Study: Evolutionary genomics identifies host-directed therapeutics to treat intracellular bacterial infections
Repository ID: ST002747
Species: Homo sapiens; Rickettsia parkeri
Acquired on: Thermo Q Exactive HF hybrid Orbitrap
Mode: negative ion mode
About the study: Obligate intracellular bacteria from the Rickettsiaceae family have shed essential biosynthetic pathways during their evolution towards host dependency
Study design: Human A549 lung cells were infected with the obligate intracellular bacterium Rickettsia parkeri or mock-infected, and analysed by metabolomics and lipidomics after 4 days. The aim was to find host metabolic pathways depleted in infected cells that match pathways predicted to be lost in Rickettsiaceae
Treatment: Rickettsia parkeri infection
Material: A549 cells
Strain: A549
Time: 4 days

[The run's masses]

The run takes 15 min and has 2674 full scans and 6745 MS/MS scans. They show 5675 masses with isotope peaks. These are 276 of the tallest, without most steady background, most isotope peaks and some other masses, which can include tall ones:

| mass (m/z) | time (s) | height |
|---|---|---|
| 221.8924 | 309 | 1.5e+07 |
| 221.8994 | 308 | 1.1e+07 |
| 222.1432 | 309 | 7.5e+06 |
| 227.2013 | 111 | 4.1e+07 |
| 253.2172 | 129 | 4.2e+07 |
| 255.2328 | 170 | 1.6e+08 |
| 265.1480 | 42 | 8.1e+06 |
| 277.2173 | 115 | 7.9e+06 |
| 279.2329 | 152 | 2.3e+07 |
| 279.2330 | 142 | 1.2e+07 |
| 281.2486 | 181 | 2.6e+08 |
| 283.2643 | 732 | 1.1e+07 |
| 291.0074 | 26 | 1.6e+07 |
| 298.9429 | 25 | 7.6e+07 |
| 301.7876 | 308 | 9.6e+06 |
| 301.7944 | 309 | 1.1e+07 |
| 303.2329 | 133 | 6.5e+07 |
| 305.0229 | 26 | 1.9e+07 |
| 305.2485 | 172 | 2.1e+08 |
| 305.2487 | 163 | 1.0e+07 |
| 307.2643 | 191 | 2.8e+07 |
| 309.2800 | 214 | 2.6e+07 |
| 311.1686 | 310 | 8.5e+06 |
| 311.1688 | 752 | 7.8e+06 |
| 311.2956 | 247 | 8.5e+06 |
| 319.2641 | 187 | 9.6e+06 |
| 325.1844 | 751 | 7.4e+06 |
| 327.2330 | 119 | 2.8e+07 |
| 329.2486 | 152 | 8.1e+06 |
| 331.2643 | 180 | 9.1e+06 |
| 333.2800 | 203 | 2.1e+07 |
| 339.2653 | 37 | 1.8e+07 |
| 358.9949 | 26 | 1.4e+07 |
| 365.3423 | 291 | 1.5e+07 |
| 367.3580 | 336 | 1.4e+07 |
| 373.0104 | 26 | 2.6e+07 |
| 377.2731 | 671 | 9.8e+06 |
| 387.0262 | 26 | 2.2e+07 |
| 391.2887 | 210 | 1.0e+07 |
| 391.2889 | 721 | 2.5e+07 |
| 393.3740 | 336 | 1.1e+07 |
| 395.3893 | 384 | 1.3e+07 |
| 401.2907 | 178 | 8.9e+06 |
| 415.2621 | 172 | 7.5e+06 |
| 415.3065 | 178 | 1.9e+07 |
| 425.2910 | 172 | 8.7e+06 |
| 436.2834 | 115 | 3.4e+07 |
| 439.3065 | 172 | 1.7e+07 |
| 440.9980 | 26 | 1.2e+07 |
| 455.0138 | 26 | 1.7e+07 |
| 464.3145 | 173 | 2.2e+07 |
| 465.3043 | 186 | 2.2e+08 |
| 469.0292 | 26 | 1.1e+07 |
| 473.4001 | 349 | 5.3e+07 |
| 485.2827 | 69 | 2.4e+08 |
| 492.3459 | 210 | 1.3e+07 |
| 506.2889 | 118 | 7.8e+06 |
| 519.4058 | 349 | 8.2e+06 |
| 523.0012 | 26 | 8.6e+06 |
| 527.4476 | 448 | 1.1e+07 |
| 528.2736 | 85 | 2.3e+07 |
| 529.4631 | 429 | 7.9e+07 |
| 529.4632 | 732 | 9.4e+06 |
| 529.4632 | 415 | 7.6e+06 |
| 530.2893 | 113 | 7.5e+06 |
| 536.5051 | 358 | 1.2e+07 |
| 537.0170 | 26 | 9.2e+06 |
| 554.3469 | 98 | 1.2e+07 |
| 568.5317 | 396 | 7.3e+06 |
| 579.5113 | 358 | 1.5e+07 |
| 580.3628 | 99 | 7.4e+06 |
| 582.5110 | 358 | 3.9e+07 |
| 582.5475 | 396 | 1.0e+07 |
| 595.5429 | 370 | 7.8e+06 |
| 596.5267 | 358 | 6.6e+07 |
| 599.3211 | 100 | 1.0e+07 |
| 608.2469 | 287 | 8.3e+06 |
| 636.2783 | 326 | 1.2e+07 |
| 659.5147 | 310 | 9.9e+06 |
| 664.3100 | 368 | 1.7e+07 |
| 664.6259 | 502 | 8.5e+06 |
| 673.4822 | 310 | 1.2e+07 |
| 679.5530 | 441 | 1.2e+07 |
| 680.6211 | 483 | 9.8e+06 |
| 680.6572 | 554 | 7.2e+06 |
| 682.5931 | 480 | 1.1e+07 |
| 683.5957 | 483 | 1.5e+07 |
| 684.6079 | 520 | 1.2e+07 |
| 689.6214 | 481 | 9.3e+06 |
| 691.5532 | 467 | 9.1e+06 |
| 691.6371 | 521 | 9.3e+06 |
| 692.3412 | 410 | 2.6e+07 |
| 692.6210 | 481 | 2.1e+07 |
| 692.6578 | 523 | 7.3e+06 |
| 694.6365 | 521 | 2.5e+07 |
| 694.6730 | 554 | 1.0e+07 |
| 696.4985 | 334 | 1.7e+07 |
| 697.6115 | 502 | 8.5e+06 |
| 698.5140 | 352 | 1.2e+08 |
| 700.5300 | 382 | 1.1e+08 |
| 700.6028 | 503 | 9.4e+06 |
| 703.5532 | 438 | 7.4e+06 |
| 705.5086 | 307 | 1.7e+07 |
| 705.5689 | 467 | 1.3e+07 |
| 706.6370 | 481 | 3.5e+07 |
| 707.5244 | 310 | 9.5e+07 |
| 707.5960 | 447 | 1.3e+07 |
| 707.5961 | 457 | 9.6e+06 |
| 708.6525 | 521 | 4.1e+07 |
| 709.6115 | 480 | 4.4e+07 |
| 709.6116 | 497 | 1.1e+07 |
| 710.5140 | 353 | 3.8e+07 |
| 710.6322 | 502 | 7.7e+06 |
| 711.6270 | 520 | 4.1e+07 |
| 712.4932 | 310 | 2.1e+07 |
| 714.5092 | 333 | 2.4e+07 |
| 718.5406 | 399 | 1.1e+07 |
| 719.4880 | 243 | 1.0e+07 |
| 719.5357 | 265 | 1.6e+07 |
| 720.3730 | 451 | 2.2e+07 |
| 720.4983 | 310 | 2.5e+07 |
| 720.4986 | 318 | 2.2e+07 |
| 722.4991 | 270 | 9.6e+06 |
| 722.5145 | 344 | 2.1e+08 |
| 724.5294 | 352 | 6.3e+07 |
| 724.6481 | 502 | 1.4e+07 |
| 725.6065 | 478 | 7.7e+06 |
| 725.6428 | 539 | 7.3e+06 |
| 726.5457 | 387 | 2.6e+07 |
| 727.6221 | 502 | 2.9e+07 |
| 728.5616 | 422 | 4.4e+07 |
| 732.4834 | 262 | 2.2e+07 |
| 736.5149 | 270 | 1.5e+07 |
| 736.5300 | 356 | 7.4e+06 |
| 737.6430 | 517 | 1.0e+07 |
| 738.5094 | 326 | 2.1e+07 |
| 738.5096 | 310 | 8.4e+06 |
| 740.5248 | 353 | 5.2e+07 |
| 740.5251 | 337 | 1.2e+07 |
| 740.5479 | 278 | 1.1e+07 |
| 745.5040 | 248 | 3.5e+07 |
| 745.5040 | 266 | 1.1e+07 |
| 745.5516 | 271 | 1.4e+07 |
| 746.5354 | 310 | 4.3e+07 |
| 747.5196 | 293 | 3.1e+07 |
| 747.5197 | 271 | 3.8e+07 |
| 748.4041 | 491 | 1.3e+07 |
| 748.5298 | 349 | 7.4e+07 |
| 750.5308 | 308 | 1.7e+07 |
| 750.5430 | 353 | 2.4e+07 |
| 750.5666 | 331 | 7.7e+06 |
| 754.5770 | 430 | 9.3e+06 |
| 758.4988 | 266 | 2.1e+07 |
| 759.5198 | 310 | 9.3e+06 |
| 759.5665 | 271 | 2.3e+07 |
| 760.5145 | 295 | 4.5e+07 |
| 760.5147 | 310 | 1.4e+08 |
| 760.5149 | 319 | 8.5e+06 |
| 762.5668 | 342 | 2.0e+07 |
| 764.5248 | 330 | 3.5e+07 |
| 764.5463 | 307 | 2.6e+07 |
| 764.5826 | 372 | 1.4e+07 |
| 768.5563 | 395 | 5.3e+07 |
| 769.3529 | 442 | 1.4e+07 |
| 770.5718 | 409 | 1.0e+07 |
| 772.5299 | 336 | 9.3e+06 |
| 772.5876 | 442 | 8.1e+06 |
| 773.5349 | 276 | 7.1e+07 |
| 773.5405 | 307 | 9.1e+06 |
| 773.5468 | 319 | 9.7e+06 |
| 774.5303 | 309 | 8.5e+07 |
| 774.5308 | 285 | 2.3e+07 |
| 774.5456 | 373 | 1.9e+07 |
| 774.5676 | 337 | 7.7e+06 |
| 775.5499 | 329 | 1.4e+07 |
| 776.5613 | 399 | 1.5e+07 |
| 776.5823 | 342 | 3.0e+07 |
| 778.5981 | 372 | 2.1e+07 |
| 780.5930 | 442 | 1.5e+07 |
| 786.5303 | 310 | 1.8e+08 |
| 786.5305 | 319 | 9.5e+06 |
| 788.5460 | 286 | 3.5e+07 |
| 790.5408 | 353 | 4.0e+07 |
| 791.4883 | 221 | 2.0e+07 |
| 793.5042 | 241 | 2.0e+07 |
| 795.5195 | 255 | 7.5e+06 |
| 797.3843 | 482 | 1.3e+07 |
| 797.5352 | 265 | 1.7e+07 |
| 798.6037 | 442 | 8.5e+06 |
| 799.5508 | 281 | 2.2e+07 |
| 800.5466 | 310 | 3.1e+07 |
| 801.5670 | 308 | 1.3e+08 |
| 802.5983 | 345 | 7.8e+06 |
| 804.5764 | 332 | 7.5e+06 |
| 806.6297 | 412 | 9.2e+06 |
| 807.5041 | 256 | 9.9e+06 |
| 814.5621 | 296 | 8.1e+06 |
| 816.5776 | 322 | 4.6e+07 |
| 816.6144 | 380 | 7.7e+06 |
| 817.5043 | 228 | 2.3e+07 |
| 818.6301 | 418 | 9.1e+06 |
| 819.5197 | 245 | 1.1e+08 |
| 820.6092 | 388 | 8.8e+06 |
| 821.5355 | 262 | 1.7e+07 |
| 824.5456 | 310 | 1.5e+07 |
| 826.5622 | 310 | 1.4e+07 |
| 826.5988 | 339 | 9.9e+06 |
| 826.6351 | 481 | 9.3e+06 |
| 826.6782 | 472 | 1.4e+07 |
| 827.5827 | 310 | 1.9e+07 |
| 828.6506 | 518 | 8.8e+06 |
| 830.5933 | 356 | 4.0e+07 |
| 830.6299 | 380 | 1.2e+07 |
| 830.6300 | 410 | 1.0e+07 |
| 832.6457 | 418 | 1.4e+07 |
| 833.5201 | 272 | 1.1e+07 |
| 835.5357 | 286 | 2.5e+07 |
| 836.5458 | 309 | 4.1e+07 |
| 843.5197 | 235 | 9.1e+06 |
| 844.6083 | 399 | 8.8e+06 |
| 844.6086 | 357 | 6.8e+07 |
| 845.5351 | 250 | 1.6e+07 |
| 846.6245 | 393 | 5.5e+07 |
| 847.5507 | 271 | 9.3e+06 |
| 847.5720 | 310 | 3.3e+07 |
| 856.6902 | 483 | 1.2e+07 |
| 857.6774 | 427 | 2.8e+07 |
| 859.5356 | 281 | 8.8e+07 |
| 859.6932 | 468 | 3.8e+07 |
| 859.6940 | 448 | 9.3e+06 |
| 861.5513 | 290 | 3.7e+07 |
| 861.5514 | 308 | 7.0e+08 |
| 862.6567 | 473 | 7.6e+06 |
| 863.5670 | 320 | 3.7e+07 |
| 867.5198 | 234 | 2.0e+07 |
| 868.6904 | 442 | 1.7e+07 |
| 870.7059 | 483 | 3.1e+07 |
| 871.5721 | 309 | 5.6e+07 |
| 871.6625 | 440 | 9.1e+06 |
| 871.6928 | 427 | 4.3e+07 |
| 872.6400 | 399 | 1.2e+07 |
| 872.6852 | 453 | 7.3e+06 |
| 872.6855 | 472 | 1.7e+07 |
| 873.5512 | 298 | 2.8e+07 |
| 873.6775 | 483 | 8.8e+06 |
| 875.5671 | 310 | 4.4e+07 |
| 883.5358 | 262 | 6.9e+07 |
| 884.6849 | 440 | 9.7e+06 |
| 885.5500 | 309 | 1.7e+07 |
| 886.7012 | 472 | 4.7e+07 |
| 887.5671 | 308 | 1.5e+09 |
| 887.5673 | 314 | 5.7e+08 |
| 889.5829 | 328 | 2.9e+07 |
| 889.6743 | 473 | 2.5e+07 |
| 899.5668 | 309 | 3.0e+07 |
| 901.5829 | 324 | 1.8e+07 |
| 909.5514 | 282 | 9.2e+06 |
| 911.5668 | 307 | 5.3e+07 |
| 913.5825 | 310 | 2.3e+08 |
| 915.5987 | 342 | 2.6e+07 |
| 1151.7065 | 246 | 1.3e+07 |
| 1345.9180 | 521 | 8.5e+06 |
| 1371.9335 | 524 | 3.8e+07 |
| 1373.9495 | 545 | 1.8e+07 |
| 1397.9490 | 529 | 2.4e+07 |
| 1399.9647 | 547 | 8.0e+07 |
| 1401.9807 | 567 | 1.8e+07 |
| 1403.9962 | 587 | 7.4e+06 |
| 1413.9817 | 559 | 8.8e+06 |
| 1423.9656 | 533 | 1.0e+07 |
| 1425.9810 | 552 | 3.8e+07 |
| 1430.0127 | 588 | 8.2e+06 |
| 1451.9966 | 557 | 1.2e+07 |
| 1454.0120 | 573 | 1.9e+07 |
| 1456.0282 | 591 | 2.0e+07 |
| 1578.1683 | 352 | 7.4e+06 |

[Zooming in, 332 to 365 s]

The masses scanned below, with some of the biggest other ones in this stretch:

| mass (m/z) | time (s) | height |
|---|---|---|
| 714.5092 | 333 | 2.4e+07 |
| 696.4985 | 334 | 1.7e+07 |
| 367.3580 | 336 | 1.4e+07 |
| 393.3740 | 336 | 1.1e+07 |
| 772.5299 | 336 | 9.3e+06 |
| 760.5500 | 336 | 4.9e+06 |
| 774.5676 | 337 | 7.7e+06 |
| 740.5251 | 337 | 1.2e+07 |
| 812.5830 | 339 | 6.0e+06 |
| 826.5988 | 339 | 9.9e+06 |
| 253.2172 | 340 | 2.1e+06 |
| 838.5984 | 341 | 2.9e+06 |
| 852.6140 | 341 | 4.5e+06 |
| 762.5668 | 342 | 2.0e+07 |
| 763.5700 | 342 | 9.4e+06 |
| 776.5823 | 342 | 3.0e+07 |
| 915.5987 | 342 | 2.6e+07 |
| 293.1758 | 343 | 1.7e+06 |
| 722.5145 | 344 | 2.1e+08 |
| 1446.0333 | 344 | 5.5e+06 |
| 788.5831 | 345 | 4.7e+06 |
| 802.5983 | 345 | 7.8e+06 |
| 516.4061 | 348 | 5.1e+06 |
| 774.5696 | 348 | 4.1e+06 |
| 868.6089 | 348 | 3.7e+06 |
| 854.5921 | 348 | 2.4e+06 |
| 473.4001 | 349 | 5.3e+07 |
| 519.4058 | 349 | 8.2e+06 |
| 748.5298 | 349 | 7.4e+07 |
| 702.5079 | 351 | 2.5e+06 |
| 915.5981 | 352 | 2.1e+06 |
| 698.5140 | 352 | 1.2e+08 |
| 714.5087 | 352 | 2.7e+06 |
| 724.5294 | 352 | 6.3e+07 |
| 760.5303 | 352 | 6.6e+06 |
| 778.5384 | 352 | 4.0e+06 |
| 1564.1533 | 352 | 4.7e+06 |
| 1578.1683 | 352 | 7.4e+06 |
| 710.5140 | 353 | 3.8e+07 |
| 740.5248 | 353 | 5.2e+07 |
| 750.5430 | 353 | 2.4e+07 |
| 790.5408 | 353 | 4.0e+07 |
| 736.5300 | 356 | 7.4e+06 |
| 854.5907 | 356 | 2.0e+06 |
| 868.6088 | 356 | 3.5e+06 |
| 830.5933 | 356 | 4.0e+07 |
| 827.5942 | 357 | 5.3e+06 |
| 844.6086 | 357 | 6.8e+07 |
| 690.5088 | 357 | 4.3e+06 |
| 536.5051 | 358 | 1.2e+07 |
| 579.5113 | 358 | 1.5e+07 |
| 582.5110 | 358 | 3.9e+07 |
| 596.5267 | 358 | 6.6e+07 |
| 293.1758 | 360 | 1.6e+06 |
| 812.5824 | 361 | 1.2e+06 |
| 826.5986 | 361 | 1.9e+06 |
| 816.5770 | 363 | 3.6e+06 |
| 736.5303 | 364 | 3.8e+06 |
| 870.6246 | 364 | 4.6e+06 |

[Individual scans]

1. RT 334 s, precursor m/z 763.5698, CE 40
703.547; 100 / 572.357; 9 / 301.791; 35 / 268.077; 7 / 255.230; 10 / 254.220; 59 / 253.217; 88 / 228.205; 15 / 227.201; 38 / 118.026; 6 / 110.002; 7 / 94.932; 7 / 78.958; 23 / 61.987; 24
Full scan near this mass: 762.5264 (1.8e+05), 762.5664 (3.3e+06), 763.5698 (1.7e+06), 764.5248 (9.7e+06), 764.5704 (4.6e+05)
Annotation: Ion formula C41H81NO9P-; adduct and structure open. What was isolated is the M+1 isotope of that ion.

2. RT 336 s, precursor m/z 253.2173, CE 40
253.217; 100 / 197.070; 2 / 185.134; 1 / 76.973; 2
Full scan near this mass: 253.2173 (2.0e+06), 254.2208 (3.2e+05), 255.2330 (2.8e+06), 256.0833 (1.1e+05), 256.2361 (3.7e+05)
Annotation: Tentative composition C16H29O2-. A better scan would help confirm this.

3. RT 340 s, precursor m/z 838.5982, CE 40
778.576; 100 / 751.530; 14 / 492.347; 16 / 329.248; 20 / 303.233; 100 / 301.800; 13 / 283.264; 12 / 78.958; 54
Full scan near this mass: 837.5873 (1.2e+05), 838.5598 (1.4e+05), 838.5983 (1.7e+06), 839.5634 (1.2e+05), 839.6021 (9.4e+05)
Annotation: Likely the lipid PC O-38:5 (C46H84NO7P, [M+HCOO]-).
Annotated peaks:
283.264 = C18H35O2-
303.233 = C20H31O2-
329.248 = C22H33O2-
751.530 = C46H74NO5P-•
778.576 = C45H81NO7P-

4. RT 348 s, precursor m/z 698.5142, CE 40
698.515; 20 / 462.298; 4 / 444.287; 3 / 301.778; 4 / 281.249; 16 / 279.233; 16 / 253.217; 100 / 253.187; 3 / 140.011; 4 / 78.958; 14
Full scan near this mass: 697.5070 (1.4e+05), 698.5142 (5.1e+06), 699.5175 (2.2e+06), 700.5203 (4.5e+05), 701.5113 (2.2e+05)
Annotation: [M-H]- of PE O-34:3, C39H74NO7P.
Annotated peaks:
253.217 = C16H29O2-
279.233 = C18H31O2-
281.249 = C18H33O2-
462.298 = C23H45NO6P-
698.515 = C39H73NO7P- (precursor)

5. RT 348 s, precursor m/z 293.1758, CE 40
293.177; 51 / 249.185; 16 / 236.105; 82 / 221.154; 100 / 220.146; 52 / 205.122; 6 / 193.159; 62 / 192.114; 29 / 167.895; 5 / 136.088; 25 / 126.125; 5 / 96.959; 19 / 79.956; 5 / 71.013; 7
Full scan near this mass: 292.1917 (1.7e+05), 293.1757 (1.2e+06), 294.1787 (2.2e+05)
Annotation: The ion is best explained as C17H25O4-.
Annotated peaks:
136.088 = C9H12O-•
192.114 = C12H16O2-•
193.159 = C13H21O-
205.122 = C13H17O2-
220.146 = C14H20O2-•
221.154 = C14H21O2-
236.105 = C13H16O4-•
249.185 = C16H25O2-
293.177 = C17H25O4- (precursor)

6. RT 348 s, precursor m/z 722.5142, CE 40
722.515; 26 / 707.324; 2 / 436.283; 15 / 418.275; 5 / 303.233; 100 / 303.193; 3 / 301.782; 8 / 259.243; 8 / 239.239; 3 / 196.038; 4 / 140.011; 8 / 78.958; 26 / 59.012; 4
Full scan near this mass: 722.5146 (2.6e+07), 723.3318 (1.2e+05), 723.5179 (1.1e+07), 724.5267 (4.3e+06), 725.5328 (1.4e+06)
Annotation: Ion formula C41H73NO7P-; adduct and structure open.
Annotated peaks:
140.011 = C2H7NO4P-
259.243 = C19H31-
303.233 = C20H31O2-
436.283 = C21H43NO6P-
722.515 = C41H73NO7P- (precursor)

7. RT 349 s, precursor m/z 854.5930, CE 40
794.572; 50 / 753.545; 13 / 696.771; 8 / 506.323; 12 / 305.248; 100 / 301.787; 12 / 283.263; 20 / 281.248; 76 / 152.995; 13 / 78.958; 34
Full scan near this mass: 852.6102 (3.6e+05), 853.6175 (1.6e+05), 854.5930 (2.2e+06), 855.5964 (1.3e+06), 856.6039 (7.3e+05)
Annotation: phosphatidylcholine; PC 18:1_20:3; C46H84NO8P; [M+HCOO]-.
Annotated peaks:
152.995 = C3H6O5P-
281.248 = C18H33O2-
283.263 = C18H35O2-
305.248 = C20H33O2-
753.545 = C43H78O8P-
794.572 = C45H81NO8P-

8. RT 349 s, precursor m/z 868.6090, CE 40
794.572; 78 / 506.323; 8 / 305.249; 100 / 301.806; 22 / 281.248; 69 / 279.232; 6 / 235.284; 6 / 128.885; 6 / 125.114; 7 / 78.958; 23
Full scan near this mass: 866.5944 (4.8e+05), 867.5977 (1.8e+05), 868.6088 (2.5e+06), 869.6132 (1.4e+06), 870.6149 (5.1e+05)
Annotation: Appears at about the same time as scan 7, and the two masses fit one molecule, C46H84NO8P, as [M+HCOO]- there and [M+CH3COO]- here. PC 18:1_20:3, C46H84NO8P, [M+CH3COO]-; phosphatidylcholine by its class-specific fragments. Chain lengths come from the fragments; sn-positions and double-bond positions are open.
Annotated peaks:
281.248 = C18H33O2-
305.249 = C20H33O2-
506.323 = C25H49NO7P-

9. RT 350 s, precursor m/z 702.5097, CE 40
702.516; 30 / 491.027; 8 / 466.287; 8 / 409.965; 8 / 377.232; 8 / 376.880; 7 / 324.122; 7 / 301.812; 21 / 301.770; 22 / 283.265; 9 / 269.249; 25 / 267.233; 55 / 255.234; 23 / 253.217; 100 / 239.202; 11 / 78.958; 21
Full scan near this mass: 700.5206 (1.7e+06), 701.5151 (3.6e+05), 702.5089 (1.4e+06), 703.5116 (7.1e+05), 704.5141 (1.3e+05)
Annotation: Ion C38H73NO8P-, likely [M-H]- of C38H74NO8P; structure open.
Annotated peaks:
78.958 = O3P-
239.202 = C15H27O2-
253.217 = C16H29O2-
267.233 = C17H31O2-
269.249 = C17H33O2-
283.265 = C18H35O2-
324.122 = C12H23NO7P-
377.232 = C22H33O5-

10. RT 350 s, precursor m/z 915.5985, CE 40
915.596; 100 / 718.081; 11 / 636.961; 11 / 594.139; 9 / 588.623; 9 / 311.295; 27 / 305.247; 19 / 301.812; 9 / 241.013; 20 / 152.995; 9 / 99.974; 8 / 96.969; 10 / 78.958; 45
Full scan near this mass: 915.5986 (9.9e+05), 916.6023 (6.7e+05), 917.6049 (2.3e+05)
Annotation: Fragments are those of a phosphatidylinositol. Mass fits PI 20:0_20:3, C49H89O13P, as [M-H]-.
Annotated peaks:
96.969 = H2O4P-
241.013 = C6H10O8P-
305.247 = C20H33O2-
311.295 = C20H39O2-
915.596 = C49H88O13P- (precursor)

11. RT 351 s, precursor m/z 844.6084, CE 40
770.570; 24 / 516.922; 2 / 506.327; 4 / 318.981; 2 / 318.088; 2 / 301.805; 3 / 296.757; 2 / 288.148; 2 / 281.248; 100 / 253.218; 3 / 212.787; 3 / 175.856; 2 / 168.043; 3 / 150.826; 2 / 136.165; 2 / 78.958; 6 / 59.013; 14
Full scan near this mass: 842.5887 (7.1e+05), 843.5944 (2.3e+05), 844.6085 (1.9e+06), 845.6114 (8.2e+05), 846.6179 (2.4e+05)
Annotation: Lipid: PC 18:1_18:1 (C44H84NO8P, [M+CH3COO]-).
Annotated peaks:
78.958 = O3P-
281.248 = C18H33O2-
770.570 = C43H81NO8P-

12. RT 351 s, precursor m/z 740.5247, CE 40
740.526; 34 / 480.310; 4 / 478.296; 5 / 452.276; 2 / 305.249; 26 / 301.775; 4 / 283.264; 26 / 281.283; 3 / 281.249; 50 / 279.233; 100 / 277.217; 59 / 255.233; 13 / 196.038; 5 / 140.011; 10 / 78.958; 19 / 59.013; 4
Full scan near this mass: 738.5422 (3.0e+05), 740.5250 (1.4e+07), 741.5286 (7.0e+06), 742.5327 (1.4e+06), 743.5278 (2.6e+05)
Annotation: Level 3: PE 36:3 | C41H76NO8P | [M-H]-. Sum composition; the individual chains are not resolved.
Annotated peaks:
140.011 = C2H7NO4P-
196.038 = C5H11NO5P-
255.233 = C16H31O2-
277.217 = C18H29O2-
279.233 = C18H31O2-
281.249 = C18H33O2-
283.264 = C18H35O2-
305.249 = C20H33O2-
480.310 = C23H47NO7P-
740.526 = C41H75NO8P- (precursor)

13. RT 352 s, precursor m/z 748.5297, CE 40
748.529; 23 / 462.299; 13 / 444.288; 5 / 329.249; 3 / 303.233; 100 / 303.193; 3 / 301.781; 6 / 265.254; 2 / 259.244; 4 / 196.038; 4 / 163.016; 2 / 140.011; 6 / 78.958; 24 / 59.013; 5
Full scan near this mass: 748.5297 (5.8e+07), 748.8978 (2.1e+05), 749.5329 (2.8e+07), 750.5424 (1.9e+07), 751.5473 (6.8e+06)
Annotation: Ion C43H75NO7P-, likely [M-H]- of C43H76NO7P; structure open. Class: Glycerophospholipids.
Annotated peaks:
140.011 = C2H7NO4P-
303.233 = C20H31O2-
444.288 = C23H43NO5P-
462.299 = C23H45NO6P-
748.529 = C43H75NO7P- (precursor)

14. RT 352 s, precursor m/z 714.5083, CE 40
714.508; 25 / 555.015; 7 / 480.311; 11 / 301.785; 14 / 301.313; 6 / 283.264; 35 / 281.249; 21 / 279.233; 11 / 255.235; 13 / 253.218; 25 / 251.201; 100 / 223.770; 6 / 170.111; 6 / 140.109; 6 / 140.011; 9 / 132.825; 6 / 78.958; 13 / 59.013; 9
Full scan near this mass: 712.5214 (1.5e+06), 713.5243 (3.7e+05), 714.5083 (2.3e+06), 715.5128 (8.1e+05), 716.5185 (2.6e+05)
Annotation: phosphatidylethanolamine; PE 34:2; C39H74NO8P; [M-H]-. Only the total of carbons and double bonds is known.
Annotated peaks:
78.958 = O3P-
140.011 = C2H7NO4P-
140.109 = C8H14NO-
251.201 = C16H27O2-
253.218 = C16H29O2-
279.233 = C18H31O2-
283.264 = C18H35O2-
714.508 = C39H73NO8P- (precursor)

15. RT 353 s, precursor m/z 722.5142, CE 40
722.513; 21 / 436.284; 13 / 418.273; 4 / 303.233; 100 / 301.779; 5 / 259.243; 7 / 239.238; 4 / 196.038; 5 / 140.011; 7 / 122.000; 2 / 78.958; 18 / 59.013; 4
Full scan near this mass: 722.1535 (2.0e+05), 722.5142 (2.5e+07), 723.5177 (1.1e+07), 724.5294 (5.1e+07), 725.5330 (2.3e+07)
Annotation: Ion C41H73NO7P-, likely [M-H]- of C41H74NO7P; structure open. Class: Glycerophospholipids.
Annotated peaks:
140.011 = C2H7NO4P-
196.038 = C5H11NO5P-
239.238 = C16H31O-
259.243 = C19H31-
303.233 = C20H31O2-
418.273 = C21H41NO5P-
436.284 = C21H43NO6P-
722.513 = C41H73NO7P- (precursor)

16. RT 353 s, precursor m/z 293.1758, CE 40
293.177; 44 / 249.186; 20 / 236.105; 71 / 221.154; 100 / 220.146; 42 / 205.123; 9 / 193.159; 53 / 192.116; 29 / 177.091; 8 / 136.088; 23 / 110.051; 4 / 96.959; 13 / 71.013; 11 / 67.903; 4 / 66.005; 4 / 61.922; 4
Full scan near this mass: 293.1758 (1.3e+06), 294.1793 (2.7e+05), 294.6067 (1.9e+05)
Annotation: Precursor ion composition C17H25O4-; no structure assigned.
Annotated peaks:
71.013 = C3H3O2-
136.088 = C9H12O-•
192.116 = C12H16O2-•
193.159 = C13H21O-
205.123 = C13H17O2-
220.146 = C14H20O2-•
221.154 = C14H21O2-
236.105 = C13H16O4-•
249.186 = C16H25O2-
293.177 = C17H25O4- (precursor)

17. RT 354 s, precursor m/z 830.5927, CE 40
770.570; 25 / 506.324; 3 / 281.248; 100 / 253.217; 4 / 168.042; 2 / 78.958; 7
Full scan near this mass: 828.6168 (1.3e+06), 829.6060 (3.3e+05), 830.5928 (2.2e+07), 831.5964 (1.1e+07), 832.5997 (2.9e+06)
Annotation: Comes out with scan 11, and together they fit one molecule, C44H84NO8P, as [M+CH3COO]- there and [M+HCOO]- here. Fragments are those of a phosphatidylcholine. Mass fits PC 18:1_18:1, C44H84NO8P, as [M+HCOO]-. Chain lengths come from the fragments; sn-positions and double-bond positions are open.
Annotated peaks:
281.248 = C18H33O2-
770.570 = C43H81NO8P-

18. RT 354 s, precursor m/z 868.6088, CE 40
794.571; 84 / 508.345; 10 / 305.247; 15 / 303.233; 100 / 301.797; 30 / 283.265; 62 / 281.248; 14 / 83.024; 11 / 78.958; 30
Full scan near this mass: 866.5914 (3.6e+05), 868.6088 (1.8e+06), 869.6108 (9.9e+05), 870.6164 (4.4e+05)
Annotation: Level 3: PC 18:0_20:4 | C46H84NO8P | [M+CH3COO]-.
Annotated peaks:
78.958 = O3P-
281.248 = C18H33O2-
283.265 = C18H35O2-
303.233 = C20H31O2-
794.571 = C45H81NO8P-

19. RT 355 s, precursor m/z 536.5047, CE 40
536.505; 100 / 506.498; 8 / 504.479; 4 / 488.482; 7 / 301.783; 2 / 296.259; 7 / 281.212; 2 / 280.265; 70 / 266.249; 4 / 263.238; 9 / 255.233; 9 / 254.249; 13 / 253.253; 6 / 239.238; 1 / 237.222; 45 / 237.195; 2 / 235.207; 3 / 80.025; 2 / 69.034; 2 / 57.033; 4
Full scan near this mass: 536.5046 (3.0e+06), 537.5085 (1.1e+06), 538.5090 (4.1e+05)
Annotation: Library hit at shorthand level: Cer 34:1;O2 | C34H67NO3 | [M-H]-. Sum composition; the individual chains are not resolved.
Annotated peaks:
237.222 = C16H29O-
254.249 = C16H32NO-
255.233 = C16H31O2-
263.238 = C18H31O-
280.265 = C18H34NO-
296.259 = C18H34NO2-
488.482 = C33H62NO-
504.479 = C33H62NO2-
536.505 = C34H66NO3- (precursor)

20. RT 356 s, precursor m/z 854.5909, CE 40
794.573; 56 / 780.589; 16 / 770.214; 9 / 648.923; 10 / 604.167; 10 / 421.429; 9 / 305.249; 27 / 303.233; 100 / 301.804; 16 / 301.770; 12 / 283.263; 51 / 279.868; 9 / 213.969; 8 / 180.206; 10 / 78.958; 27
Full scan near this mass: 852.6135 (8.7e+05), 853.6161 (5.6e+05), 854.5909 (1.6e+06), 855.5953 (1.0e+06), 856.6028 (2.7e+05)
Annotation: Elutes with scan 18, and together they fit one molecule, C46H84NO8P, as [M+CH3COO]- there and [M+HCOO]- here. PC 18:0_20:4, C46H84NO8P, [M+HCOO]-; phosphatidylcholine by its class-specific fragments. Chain lengths come from the fragments; sn-positions and double-bond positions are open.
Annotated peaks:
303.233 = C20H31O2-
305.249 = C20H33O2-
780.589 = C45H83NO7P-

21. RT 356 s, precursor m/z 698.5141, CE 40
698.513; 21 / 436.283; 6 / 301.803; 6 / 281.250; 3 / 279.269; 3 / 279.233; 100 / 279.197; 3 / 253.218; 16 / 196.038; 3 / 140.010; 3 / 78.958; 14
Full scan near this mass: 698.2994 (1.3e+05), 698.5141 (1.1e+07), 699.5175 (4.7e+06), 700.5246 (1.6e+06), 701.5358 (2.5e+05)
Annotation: Ion C39H73NO7P-, likely [M-H]- of C39H74NO7P; structure open.
Annotated peaks:
253.218 = C16H29O2-
279.233 = C18H31O2-
436.283 = C21H43NO6P-
698.513 = C39H73NO7P- (precursor)

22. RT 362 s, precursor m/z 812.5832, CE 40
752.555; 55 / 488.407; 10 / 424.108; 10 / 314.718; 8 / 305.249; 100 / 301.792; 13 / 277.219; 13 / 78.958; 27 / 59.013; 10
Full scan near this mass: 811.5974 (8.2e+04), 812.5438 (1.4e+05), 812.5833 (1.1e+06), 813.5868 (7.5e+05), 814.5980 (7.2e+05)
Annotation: Tentatively the lipid PC O-36:4 (C44H82NO7P, [M+HCOO]-).

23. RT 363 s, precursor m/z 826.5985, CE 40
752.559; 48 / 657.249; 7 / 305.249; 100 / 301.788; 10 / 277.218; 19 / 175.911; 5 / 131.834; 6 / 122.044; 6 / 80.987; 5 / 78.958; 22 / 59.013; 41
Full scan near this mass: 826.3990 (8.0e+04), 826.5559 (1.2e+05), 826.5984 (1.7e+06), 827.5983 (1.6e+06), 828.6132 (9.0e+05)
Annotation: Appears at about the same time as scan 22, and the two masses fit one molecule, C44H82NO7P, as [M+HCOO]- there and [M+CH3COO]- here. Likely the lipid PC O-36:4 (C44H82NO7P, [M+CH3COO]-).
Annotated peaks:
78.958 = O3P-
277.218 = C18H29O2-
305.249 = C20H33O2-
752.559 = C43H79NO7P-

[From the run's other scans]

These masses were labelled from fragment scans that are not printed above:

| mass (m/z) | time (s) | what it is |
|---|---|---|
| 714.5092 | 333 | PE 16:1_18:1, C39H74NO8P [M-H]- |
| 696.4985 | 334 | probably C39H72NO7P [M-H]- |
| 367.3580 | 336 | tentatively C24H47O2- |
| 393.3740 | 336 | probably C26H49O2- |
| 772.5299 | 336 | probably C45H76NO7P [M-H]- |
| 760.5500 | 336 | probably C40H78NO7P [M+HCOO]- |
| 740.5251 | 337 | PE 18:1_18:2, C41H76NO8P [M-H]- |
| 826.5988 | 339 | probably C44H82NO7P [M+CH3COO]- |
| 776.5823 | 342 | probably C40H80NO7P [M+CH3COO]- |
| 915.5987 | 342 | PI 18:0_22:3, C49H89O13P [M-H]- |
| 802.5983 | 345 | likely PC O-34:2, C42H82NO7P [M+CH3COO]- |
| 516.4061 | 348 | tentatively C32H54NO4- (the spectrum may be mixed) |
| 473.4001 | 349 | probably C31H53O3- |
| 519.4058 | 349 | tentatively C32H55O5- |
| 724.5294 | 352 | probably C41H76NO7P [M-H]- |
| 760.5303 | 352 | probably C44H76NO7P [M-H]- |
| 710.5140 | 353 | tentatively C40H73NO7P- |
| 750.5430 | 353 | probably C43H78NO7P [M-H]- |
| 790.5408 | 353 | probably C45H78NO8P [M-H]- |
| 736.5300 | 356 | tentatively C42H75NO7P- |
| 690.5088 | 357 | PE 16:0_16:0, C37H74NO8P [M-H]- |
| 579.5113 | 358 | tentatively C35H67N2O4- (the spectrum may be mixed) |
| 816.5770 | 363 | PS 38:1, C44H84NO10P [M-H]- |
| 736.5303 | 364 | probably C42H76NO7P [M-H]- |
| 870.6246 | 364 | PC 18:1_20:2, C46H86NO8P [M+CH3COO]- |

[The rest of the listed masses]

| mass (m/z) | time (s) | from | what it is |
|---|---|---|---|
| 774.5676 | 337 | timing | probably [M+CH3COO]- of the molecule that gives 760.5500 (C40H78NO7P) |
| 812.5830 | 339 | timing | probably [M+HCOO]- of the molecule that gives 826.5988 (C44H82NO7P) |
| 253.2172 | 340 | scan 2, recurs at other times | tentatively C16H29O2- (perhaps background, or a peak's tail) |
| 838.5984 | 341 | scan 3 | likely PC O-38:5, C46H84NO7P [M+HCOO]- |
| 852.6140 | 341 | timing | probably [M+CH3COO]- of the molecule that gives 838.5984 (likely PC O-38:5) |
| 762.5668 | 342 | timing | probably [M+HCOO]- of the molecule that gives 776.5823 (C40H80NO7P) |
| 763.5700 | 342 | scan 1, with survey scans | probably an isotope peak of 762.5668 |
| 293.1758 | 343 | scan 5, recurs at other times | C17H25O4- (perhaps background, or a peak's tail) |
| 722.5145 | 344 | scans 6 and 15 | probably C41H74NO7P [M-H]- |
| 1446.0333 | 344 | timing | probably [2M-H]- of the molecule that gives 722.5145 (C41H74NO7P) |
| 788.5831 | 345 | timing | probably [M+HCOO]- of the molecule that gives 802.5983 (likely PC O-34:2) |
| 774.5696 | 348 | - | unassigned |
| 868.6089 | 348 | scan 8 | PC 18:1_20:3, C46H84NO8P [M+CH3COO]- |
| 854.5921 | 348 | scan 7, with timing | probably [M+HCOO]- of the molecule that gives 868.6089 (PC 18:1_20:3) |
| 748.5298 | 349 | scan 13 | probably C43H76NO7P [M-H]- |
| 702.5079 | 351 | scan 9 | probably C38H74NO8P [M-H]- |
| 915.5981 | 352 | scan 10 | PI 20:0_20:3, C49H89O13P [M-H]- |
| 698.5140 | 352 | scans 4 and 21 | PE O-34:3, C39H74NO7P [M-H]- |
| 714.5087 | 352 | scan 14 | PE 34:2, C39H74NO8P [M-H]- |
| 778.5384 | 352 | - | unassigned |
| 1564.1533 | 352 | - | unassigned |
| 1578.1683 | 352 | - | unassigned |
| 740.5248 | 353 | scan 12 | PE 36:3, C41H76NO8P [M-H]- |
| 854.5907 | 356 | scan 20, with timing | probably [M+HCOO]- of the molecule that gives 868.6088 (PC 18:0_20:4) |
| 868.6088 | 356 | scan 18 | PC 18:0_20:4, C46H84NO8P [M+CH3COO]- |
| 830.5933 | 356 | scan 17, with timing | probably [M+HCOO]- of the molecule that gives 844.6086 (PC 18:1_18:1) |
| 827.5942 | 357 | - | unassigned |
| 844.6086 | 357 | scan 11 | PC 18:1_18:1, C44H84NO8P [M+CH3COO]- |
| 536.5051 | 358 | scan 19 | putatively Cer 34:1;O2, C34H67NO3 [M-H]- |
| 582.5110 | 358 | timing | probably [M+HCOO]- of the molecule that gives 536.5051 (putatively Cer 34:1;O2) |
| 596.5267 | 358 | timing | probably [M+CH3COO]- of the molecule that gives 536.5051 (putatively Cer 34:1;O2) |
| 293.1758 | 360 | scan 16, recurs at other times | C17H25O4- (perhaps background, or a peak's tail) |
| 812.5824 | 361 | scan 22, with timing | probably [M+HCOO]- of the molecule that gives 826.5986 (likely PC O-36:4) |
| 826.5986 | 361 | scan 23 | likely PC O-36:4, C44H82NO7P [M+CH3COO]- |

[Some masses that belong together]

- At 336 s, 2 masses probably come from one molecule, C40H78NO7P: 760.5500 [M+HCOO]- and 774.5676 [M+CH3COO]-.
- At 339 s, 2 masses probably come from one molecule, C44H82NO7P: 826.5988 [M+CH3COO]- and 812.5830 [M+HCOO]-.
- At 341 s, 2 masses probably come from one molecule, likely PC O-38:5 (C46H84NO7P): 838.5984 [M+HCOO]- and 852.6140 [M+CH3COO]-.
- At 342 s, 2 masses probably come from one molecule, C40H80NO7P: 776.5823 [M+CH3COO]- and 762.5668 [M+HCOO]-.
- At 344 s, 2 masses probably come from one molecule, C41H74NO7P: 722.5145 [M-H]- and 1446.0333 [2M-H]-.
- At 345 s, 2 masses probably come from one molecule, likely PC O-34:2 (C42H82NO7P): 802.5983 [M+CH3COO]- and 788.5831 [M+HCOO]-.
- At 348 s, 2 masses probably come from one molecule, PC 18:1_20:3 (C46H84NO8P): 868.6089 [M+CH3COO]- and 854.5921 [M+HCOO]-.
- At 356 s, 2 masses probably come from one molecule, PC 18:0_20:4 (C46H84NO8P): 868.6088 [M+CH3COO]- and 854.5907 [M+HCOO]-.
- At 357 s, 2 masses probably come from one molecule, PC 18:1_18:1 (C44H84NO8P): 844.6086 [M+CH3COO]- and 830.5933 [M+HCOO]-.
- At 358 s, 3 masses probably come from one molecule, putatively Cer 34:1;O2 (C34H67NO3): 536.5051 [M-H]-, 582.5110 [M+HCOO]- and 596.5267 [M+CH3COO]-.
- At 361 s, 2 masses probably come from one molecule, likely PC O-36:4 (C44H82NO7P): 826.5986 [M+CH3COO]- and 812.5824 [M+HCOO]-.